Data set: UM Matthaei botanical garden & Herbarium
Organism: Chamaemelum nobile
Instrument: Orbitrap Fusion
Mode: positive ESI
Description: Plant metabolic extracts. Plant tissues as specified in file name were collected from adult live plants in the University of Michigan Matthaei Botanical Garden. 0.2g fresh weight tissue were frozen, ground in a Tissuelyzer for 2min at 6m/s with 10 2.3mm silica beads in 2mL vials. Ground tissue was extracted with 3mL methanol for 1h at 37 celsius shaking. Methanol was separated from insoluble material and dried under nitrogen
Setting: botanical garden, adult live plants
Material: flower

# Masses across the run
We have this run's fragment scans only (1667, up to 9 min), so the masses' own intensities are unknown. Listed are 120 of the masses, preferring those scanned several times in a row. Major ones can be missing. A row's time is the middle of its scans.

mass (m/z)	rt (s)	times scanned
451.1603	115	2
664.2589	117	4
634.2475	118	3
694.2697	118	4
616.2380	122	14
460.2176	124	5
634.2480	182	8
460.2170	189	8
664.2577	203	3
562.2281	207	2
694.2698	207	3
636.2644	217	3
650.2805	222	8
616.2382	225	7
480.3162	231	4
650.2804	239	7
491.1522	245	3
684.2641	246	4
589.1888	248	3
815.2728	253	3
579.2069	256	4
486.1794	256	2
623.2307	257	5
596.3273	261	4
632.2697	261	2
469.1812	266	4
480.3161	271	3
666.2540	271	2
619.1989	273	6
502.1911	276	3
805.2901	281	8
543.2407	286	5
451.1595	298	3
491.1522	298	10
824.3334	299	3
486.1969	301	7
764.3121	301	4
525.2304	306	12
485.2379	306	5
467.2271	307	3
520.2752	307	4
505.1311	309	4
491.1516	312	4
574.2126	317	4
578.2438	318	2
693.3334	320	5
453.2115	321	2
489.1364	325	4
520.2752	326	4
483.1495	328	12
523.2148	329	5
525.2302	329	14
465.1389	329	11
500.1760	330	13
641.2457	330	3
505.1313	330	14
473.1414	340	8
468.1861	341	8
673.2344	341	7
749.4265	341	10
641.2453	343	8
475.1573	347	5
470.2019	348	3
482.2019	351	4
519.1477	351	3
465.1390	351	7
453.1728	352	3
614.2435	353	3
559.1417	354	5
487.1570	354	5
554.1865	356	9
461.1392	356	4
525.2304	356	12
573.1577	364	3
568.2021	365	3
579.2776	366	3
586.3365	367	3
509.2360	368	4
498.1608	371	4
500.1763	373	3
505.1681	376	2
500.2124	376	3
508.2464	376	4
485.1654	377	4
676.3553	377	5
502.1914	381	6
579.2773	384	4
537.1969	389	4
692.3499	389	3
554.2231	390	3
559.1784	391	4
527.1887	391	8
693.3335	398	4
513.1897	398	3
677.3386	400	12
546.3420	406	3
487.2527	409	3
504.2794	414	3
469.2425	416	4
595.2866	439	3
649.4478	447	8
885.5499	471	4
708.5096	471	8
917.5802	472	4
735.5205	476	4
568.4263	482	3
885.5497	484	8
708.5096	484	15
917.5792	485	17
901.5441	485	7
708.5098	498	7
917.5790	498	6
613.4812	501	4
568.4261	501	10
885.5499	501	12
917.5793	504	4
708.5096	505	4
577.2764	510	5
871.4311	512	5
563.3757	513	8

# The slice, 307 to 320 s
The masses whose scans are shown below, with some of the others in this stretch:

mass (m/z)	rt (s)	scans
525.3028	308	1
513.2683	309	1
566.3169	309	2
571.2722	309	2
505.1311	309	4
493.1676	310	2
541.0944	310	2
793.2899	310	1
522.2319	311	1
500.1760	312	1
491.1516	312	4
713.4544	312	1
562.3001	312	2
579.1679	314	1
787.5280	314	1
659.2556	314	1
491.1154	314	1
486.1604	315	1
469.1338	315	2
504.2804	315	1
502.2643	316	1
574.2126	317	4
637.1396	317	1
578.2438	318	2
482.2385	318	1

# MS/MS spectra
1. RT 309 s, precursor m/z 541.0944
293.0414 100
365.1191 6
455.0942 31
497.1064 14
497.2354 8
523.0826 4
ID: [M+Na]+ of C24H22O13; probably O=C(O)CC(=O)OCC1OC(Oc2cc(O)c3c(=O)cc(-c4ccc(O)cc4)oc3c2)C(O)C(O)C1O or a near isomer. Confidence 0.82.
Chance of each structure for C24H22O13 [M+Na]+: 0.16 O=C(O)CC(=O)OCC1OC(Oc2cc(O)c3c(=O)cc(-c4ccc(O)cc4)oc3c2)C(O)C(O)C1O; 0.06 Malonylgenistin, O=C(O)CC(=O)OCC1OC(Oc2cc(O)c3c(=O)c(-c4ccc(O)cc4)coc3c2)C(O)C(O)C1O; 0.78 none of these
Peak formulas, by exact mass: m/z 293.0414 C15H10NaO5+; m/z 455.0942 C21H20NaO10+ (loss of C3H2O3); m/z 497.1064 C23H22NaO11+ (loss of CO2); m/z 523.0826 C24H20NaO12+ (loss of H2O)

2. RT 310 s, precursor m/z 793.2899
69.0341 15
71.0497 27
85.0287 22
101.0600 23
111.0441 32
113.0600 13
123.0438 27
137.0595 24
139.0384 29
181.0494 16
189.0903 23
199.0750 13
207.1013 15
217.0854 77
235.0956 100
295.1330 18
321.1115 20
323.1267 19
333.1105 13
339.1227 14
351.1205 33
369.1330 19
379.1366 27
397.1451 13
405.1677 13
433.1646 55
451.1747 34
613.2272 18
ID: Tentative composition C38H49O18+. Confidence 0.54.
Peak formulas, by exact mass: m/z 69.0341 C4H5O+; m/z 71.0497 C4H7O+; m/z 85.0287 C4H5O2+; m/z 101.0600 C5H9O2+; m/z 111.0441 C6H7O2+; m/z 113.0600 C6H9O2+; m/z 123.0438 C7H7O2+; m/z 137.0595 C8H9O2+; m/z 139.0384 C7H7O3+; m/z 181.0494 C9H9O4+; m/z 189.0903 C12H13O2+; m/z 199.0750 C13H11O2+; m/z 207.1013 C12H15O3+; m/z 217.0854 C13H13O3+; m/z 235.0956 C13H15O4+; m/z 295.1330 C19H19O3+; m/z 321.1115 C20H17O4+; m/z 323.1267 C20H19O4+; m/z 339.1227 C20H19O5+; m/z 369.1330 C21H21O6+; m/z 397.1451 C26H21O4+; m/z 433.1646 C26H25O6+; m/z 451.1747 C26H27O7+; m/z 613.2272 C32H37O12+ (loss of C6H12O6)

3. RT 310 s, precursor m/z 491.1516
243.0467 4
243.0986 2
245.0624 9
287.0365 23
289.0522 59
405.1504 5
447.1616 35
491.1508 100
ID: C22H28NaO11+; most likely C22H28O11 as [M+Na]+. No structure assigned. Confidence 0.98.
Peak formulas, by exact mass: m/z 243.0467 C8H12NaO7+; m/z 243.0986 C13H16NaO3+; m/z 245.0624 C8H14NaO7+; m/z 287.0365 C9H12NaO9+; m/z 289.0522 C9H14NaO9+; m/z 405.1504 C19H26NaO8+ (loss of C3H2O3); m/z 447.1616 C21H28NaO9+ (loss of CO2); m/z 491.1508 precursor

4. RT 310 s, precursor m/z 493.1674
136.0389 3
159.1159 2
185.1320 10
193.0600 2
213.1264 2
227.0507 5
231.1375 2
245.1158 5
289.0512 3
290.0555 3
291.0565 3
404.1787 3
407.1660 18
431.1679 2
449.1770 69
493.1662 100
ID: C22H30NaO11+; most likely C22H30O11 as [M+Na]+. No structure assigned. Confidence 0.91.
Peak formulas, by exact mass: m/z 185.1320 C14H17+; m/z 245.1158 C13H18NaO3+; m/z 407.1660 C19H28NaO8+ (loss of C3H2O3); m/z 449.1770 C21H30NaO9+ (loss of CO2); m/z 493.1662 precursor

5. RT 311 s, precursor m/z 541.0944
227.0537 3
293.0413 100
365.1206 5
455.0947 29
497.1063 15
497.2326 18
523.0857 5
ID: [M+Na]+ of C24H22O13; probably O=C(O)CC(=O)OCC1OC(Oc2cc(O)c3c(=O)cc(-c4ccc(O)cc4)oc3c2)C(O)C(O)C1O or a near isomer. Confidence 0.81.
Chance of each structure for C24H22O13 [M+Na]+: 0.16 O=C(O)CC(=O)OCC1OC(Oc2cc(O)c3c(=O)cc(-c4ccc(O)cc4)oc3c2)C(O)C(O)C1O; 0.06 Malonylgenistin, O=C(O)CC(=O)OCC1OC(Oc2cc(O)c3c(=O)c(-c4ccc(O)cc4)coc3c2)C(O)C(O)C1O; 0.78 none of these
Peak formulas, by exact mass: m/z 293.0413 C15H10NaO5+; m/z 455.0947 C21H20NaO10+ (loss of C3H2O3); m/z 497.1063 C23H22NaO11+ (loss of CO2); m/z 523.0857 C24H20NaO12+ (loss of H2O)

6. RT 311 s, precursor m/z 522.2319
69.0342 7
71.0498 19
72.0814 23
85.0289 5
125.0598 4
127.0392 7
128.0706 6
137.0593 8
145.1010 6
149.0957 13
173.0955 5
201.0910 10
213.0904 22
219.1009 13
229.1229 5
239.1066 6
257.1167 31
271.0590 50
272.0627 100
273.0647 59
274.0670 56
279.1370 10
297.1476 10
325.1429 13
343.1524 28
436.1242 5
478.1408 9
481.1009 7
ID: Tentative composition C26H36NO10+. A better scan would help confirm this. Confidence 0.72.
Peak formulas, by exact mass: m/z 69.0342 C4H5O+; m/z 71.0498 C4H7O+; m/z 85.0289 C4H5O2+; m/z 125.0598 C7H9O2+; m/z 127.0392 C6H7O3+; m/z 137.0593 C8H9O2+; m/z 145.1010 C11H13+; m/z 149.0957 C10H13O+; m/z 173.0955 C12H13O+; m/z 201.0910 C13H13O2+; m/z 213.0904 C14H13O2+; m/z 219.1009 C13H15O3+; m/z 229.1229 C15H17O2+; m/z 239.1066 C16H15O2+; m/z 257.1167 C16H17O3+; m/z 271.0590 C15H11O5+; m/z 273.0647 C14H11NO5+•; m/z 279.1370 C19H19O2+; m/z 297.1476 C19H21O3+; m/z 325.1429 C20H21O4+ (loss of C6H15NO6); m/z 436.1242 C20H22NO10+ (loss of C6H14)

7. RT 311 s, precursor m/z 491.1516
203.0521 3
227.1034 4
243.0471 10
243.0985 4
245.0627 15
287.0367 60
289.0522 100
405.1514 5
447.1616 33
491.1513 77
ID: C22H28NaO11+; most likely C22H28O11 as [M+Na]+. No structure assigned. Confidence 0.96.
Peak formulas, by exact mass: m/z 243.0471 C8H12NaO7+; m/z 245.0627 C8H14NaO7+; m/z 287.0367 C9H12NaO9+; m/z 289.0522 C9H14NaO9+; m/z 405.1514 C19H26NaO8+ (loss of C3H2O3); m/z 447.1616 C21H28NaO9+ (loss of CO2); m/z 491.1513 precursor

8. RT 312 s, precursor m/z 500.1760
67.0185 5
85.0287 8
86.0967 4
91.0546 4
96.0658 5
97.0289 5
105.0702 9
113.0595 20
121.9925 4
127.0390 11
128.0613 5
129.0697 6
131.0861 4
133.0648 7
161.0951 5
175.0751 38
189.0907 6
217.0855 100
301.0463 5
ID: C22H30NO12+; most likely C22H26O12 as [M+NH4]+. No structure assigned. Confidence 0.72.
Chance of each structure for C22H26O12 [M+NH4]+: 0.11 C=C(CO)C1Oc2ccc(C(C)=O)cc2C1OC1OC(COC(=O)CC(=O)O)C(O)C(O)C1O (in silico); 0.89 none of these
Peak formulas, by exact mass: m/z 67.0185 C4H3O+; m/z 85.0287 C4H5O2+; m/z 91.0546 C7H7+; m/z 97.0289 C5H5O2+; m/z 105.0702 C8H9+; m/z 113.0595 C6H9O2+; m/z 127.0390 C6H7O3+; m/z 129.0697 C10H9+; m/z 133.0648 C9H9O+; m/z 175.0751 C11H11O2+; m/z 189.0907 C12H13O2+; m/z 217.0855 C13H13O3+

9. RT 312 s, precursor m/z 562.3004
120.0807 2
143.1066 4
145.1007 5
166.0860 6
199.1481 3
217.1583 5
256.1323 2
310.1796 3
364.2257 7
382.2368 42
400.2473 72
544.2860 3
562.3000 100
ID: Losses from the precursor: C6H10O5 to 400.2473, C6H12O6 to 382.2368. Tentative formulas, best first: C30H44NO9+ 0.88. If right, neutral C30H43NO9, [M+H]+. Assuming C30H44NO9+: peaks explained: 400.2473 C24H34NO4+, 382.2368 C24H32NO3+, 364.2257 C24H30NO2+, 217.1583 C15H21O+, 199.1481 C15H19+, 166.0860 C9H12NO2+, 145.1007 C11H13+, 143.1066 C8H15O2+. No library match.

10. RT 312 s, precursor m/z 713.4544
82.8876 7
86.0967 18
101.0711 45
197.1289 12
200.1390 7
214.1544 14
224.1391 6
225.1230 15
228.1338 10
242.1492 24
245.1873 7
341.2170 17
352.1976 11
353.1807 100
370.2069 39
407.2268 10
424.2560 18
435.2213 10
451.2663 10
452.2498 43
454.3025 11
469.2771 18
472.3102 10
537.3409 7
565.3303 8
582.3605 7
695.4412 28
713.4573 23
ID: Small ions: 101.0711 C4H9N2O+, 86.0967 C5H12N+. No formula scored well. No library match.

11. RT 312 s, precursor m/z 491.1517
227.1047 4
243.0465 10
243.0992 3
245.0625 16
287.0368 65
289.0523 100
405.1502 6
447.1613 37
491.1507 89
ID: C22H28NaO11+; most likely C22H28O11 as [M+Na]+. No structure assigned. Confidence 0.96.
Peak formulas, by exact mass: m/z 227.1047 C13H16NaO2+; m/z 243.0465 C8H12NaO7+; m/z 245.0625 C8H14NaO7+; m/z 287.0368 C9H12NaO9+; m/z 289.0523 C9H14NaO9+; m/z 447.1613 C21H28NaO9+ (loss of CO2); m/z 491.1507 precursor

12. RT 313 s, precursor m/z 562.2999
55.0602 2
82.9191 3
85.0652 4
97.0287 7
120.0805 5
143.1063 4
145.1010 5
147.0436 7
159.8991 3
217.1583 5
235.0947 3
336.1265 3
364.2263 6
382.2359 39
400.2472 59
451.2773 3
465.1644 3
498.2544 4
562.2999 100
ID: Losses from the precursor: C6H10O5 to 400.2472, C6H12O6 to 382.2359. Small ions: 145.1010 C11H13+, 120.0805 C8H10N+, 97.0287 C5H5O2+, 85.0652 C5H9O+. No formula scored well. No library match.

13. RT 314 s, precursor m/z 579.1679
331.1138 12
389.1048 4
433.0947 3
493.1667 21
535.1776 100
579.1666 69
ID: C25H32NaO14+; most likely C25H32O14 as [M+Na]+. No structure assigned. Confidence 0.87.
Peak formulas, by exact mass: m/z 331.1138 C16H20NaO6+; m/z 389.1048 C14H22NaO11+ (loss of C11H10O3); m/z 493.1667 C22H30NaO11+ (loss of C3H2O3); m/z 535.1776 C24H32NaO12+ (loss of CO2); m/z 579.1666 precursor

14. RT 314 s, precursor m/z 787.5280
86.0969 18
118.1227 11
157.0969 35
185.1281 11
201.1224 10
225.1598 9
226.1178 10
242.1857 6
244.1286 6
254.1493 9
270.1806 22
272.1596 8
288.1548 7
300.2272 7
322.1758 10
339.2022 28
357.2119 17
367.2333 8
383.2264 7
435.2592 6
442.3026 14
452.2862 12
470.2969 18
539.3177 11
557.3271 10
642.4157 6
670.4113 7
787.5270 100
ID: C37H71N8O10+; most likely C37H70N8O10 as [M+H]+. No structure assigned. Confidence 0.73.
Peak formulas, by exact mass: m/z 86.0969 C5H12N+; m/z 118.1227 C6H16NO+; m/z 157.0969 C7H13N2O2+; m/z 185.1281 C9H17N2O2+; m/z 225.1598 C12H21N2O2+; m/z 242.1857 C12H24N3O2+; m/z 244.1286 C10H18N3O4+; m/z 254.1493 C12H20N3O3+; m/z 270.1806 C13H24N3O3+; m/z 288.1548 C12H22N3O5+; m/z 322.1758 C16H24N3O4+; m/z 670.4113 C31H56N7O9+ (loss of C6H15NO); m/z 787.5270 precursor

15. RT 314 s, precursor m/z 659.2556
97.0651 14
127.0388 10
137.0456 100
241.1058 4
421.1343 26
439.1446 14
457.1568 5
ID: Tentative composition C30H43O16+. A better scan would help confirm this.

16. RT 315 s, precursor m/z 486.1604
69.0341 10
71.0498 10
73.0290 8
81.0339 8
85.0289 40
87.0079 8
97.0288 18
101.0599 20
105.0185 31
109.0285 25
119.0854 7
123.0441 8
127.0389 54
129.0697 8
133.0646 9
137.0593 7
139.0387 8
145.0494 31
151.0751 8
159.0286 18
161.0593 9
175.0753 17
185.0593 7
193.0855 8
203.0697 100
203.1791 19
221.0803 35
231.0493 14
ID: C21H28NO12+; most likely C21H24O12 as [M+NH4]+. No structure assigned. Confidence 0.97.
Peak formulas, by exact mass: m/z 69.0341 C4H5O+; m/z 71.0498 C4H7O+; m/z 73.0290 C3H5O2+; m/z 81.0339 C5H5O+; m/z 85.0289 C4H5O2+; m/z 87.0079 C3H3O3+; m/z 97.0288 C5H5O2+; m/z 101.0599 C5H9O2+; m/z 105.0185 C3H5O4+; m/z 109.0285 C6H5O2+; m/z 119.0854 C9H11+; m/z 123.0441 C7H7O2+; m/z 127.0389 C6H7O3+; m/z 129.0697 C10H9+; m/z 133.0646 C9H9O+; m/z 137.0593 C8H9O2+; m/z 139.0387 C7H7O3+; m/z 145.0494 C6H9O4+; m/z 151.0751 C9H11O2+; m/z 159.0286 C6H7O5+; m/z 161.0593 C10H9O2+; m/z 175.0753 C11H11O2+; m/z 185.0593 C12H9O2+; m/z 193.0855 C11H13O3+; m/z 203.0697 C12H11O3+; m/z 203.1791 C15H23+; m/z 221.0803 C12H13O4+; m/z 231.0493 C9H11O7+

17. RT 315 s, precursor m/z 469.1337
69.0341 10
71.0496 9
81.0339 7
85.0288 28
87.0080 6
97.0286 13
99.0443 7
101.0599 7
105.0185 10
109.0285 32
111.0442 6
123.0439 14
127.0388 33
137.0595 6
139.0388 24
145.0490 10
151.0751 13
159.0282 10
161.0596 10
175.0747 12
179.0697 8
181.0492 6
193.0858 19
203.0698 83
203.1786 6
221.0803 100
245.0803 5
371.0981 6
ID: Comes out with scan 16, and together they fit one molecule, C21H24O12, as [M+NH4]+ there and [M+H]+ here. The ion is then C21H25O12+.
Peak formulas, by exact mass: m/z 69.0341 C4H5O+; m/z 71.0496 C4H7O+; m/z 81.0339 C5H5O+; m/z 85.0288 C4H5O2+; m/z 87.0080 C3H3O3+; m/z 97.0286 C5H5O2+; m/z 99.0443 C5H7O2+; m/z 101.0599 C5H9O2+; m/z 105.0185 C3H5O4+; m/z 109.0285 C6H5O2+; m/z 111.0442 C6H7O2+; m/z 123.0439 C7H7O2+; m/z 127.0388 C6H7O3+; m/z 137.0595 C8H9O2+; m/z 139.0388 C7H7O3+; m/z 145.0490 C6H9O4+; m/z 151.0751 C9H11O2+; m/z 159.0282 C6H7O5+; m/z 161.0596 C10H9O2+; m/z 175.0747 C11H11O2+; m/z 179.0697 C10H11O3+; m/z 181.0492 C9H9O4+; m/z 193.0858 C11H13O3+; m/z 203.0698 C12H11O3+; m/z 221.0803 C12H13O4+; m/z 245.0803 C14H13O4+; m/z 371.0981 C16H19O10+ (loss of C5H6O2)

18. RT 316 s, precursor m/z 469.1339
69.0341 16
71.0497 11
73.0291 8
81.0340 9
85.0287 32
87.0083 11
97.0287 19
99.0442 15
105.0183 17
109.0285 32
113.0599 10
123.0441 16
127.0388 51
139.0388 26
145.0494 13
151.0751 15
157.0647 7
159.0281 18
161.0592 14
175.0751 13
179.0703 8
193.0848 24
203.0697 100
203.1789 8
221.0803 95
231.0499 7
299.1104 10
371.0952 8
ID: Comes out with scan 16, and together they fit one molecule, C21H24O12, as [M+NH4]+ there and [M+H]+ here. So this ion is probably C21H25O12+.
Peak formulas, by exact mass: m/z 69.0341 C4H5O+; m/z 71.0497 C4H7O+; m/z 73.0291 C3H5O2+; m/z 81.0340 C5H5O+; m/z 85.0287 C4H5O2+; m/z 87.0083 C3H3O3+; m/z 97.0287 C5H5O2+; m/z 99.0442 C5H7O2+; m/z 105.0183 C3H5O4+; m/z 109.0285 C6H5O2+; m/z 113.0599 C6H9O2+; m/z 123.0441 C7H7O2+; m/z 127.0388 C6H7O3+; m/z 139.0388 C7H7O3+; m/z 145.0494 C6H9O4+; m/z 151.0751 C9H11O2+; m/z 157.0647 C11H9O+; m/z 159.0281 C6H7O5+; m/z 161.0592 C10H9O2+; m/z 175.0751 C11H11O2+; m/z 179.0703 C10H11O3+; m/z 203.0697 C12H11O3+; m/z 221.0803 C12H13O4+; m/z 231.0499 C9H11O7+

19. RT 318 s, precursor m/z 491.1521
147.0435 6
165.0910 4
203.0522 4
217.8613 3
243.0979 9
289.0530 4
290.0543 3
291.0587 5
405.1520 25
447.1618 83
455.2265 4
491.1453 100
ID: Losses from the precursor: CO2 to 447.1618, C3H2O3 to 405.1520. Tentative formulas, best first: C19H27N2O13+ 0.14. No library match.

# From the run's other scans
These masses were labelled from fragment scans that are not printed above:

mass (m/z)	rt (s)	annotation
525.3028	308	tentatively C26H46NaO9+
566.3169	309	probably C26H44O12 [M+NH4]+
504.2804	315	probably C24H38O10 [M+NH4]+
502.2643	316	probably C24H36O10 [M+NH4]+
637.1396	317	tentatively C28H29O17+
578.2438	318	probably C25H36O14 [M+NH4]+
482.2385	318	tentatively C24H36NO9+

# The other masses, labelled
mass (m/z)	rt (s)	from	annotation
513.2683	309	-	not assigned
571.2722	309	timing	probably [M+Na]+ of the molecule that gives 566.3169 (C26H44O12)
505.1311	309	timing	probably [M+Na]+ of the molecule that gives 500.1760 (C22H26O12)
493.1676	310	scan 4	probably C22H30O11 [M+Na]+
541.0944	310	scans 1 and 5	likely O=C(O)CC(=O)OCC1OC(Oc2cc(O)c3c(=O)cc(-c4ccc(O)cc4)oc3c2)C(O)C(O)C1O or an isomer, C24H22O13 [M+Na]+
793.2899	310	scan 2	tentatively C38H49O18+
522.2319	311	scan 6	tentatively C26H36NO10+
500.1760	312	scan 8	probably C22H26O12 [M+NH4]+
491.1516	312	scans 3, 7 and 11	probably C22H28O11 [M+Na]+
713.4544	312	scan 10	not assigned
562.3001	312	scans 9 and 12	not assigned
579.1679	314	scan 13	probably C25H32O14 [M+Na]+
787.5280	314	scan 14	probably C37H70N8O10 [M+H]+
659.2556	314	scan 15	tentatively C30H43O16+
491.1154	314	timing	probably [M+Na]+ of the molecule that gives 469.1338 (C21H24O12)
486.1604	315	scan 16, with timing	probably [M+NH4]+ of the molecule that gives 469.1338 (C21H24O12)
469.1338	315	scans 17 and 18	probably C21H24O12 [M+H]+
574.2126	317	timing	probably [M+NH4]+ of the molecule that gives 579.1679 (C25H32O14)

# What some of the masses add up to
- At 309 s, 2 masses probably come from one molecule, C26H44O12: 566.3169 [M+NH4]+ and 571.2722 [M+Na]+.
- At 312 s, 2 masses probably come from one molecule, C22H26O12: 500.1760 [M+NH4]+ and 505.1311 [M+Na]+.
- At 314 s, 2 masses probably come from one molecule, C25H32O14: 579.1679 [M+Na]+ and 574.2126 [M+NH4]+.
- At 315 s, 3 masses probably come from one molecule, C21H24O12: 469.1338 [M+H]+, 491.1154 [M+Na]+ and 486.1604 [M+NH4]+.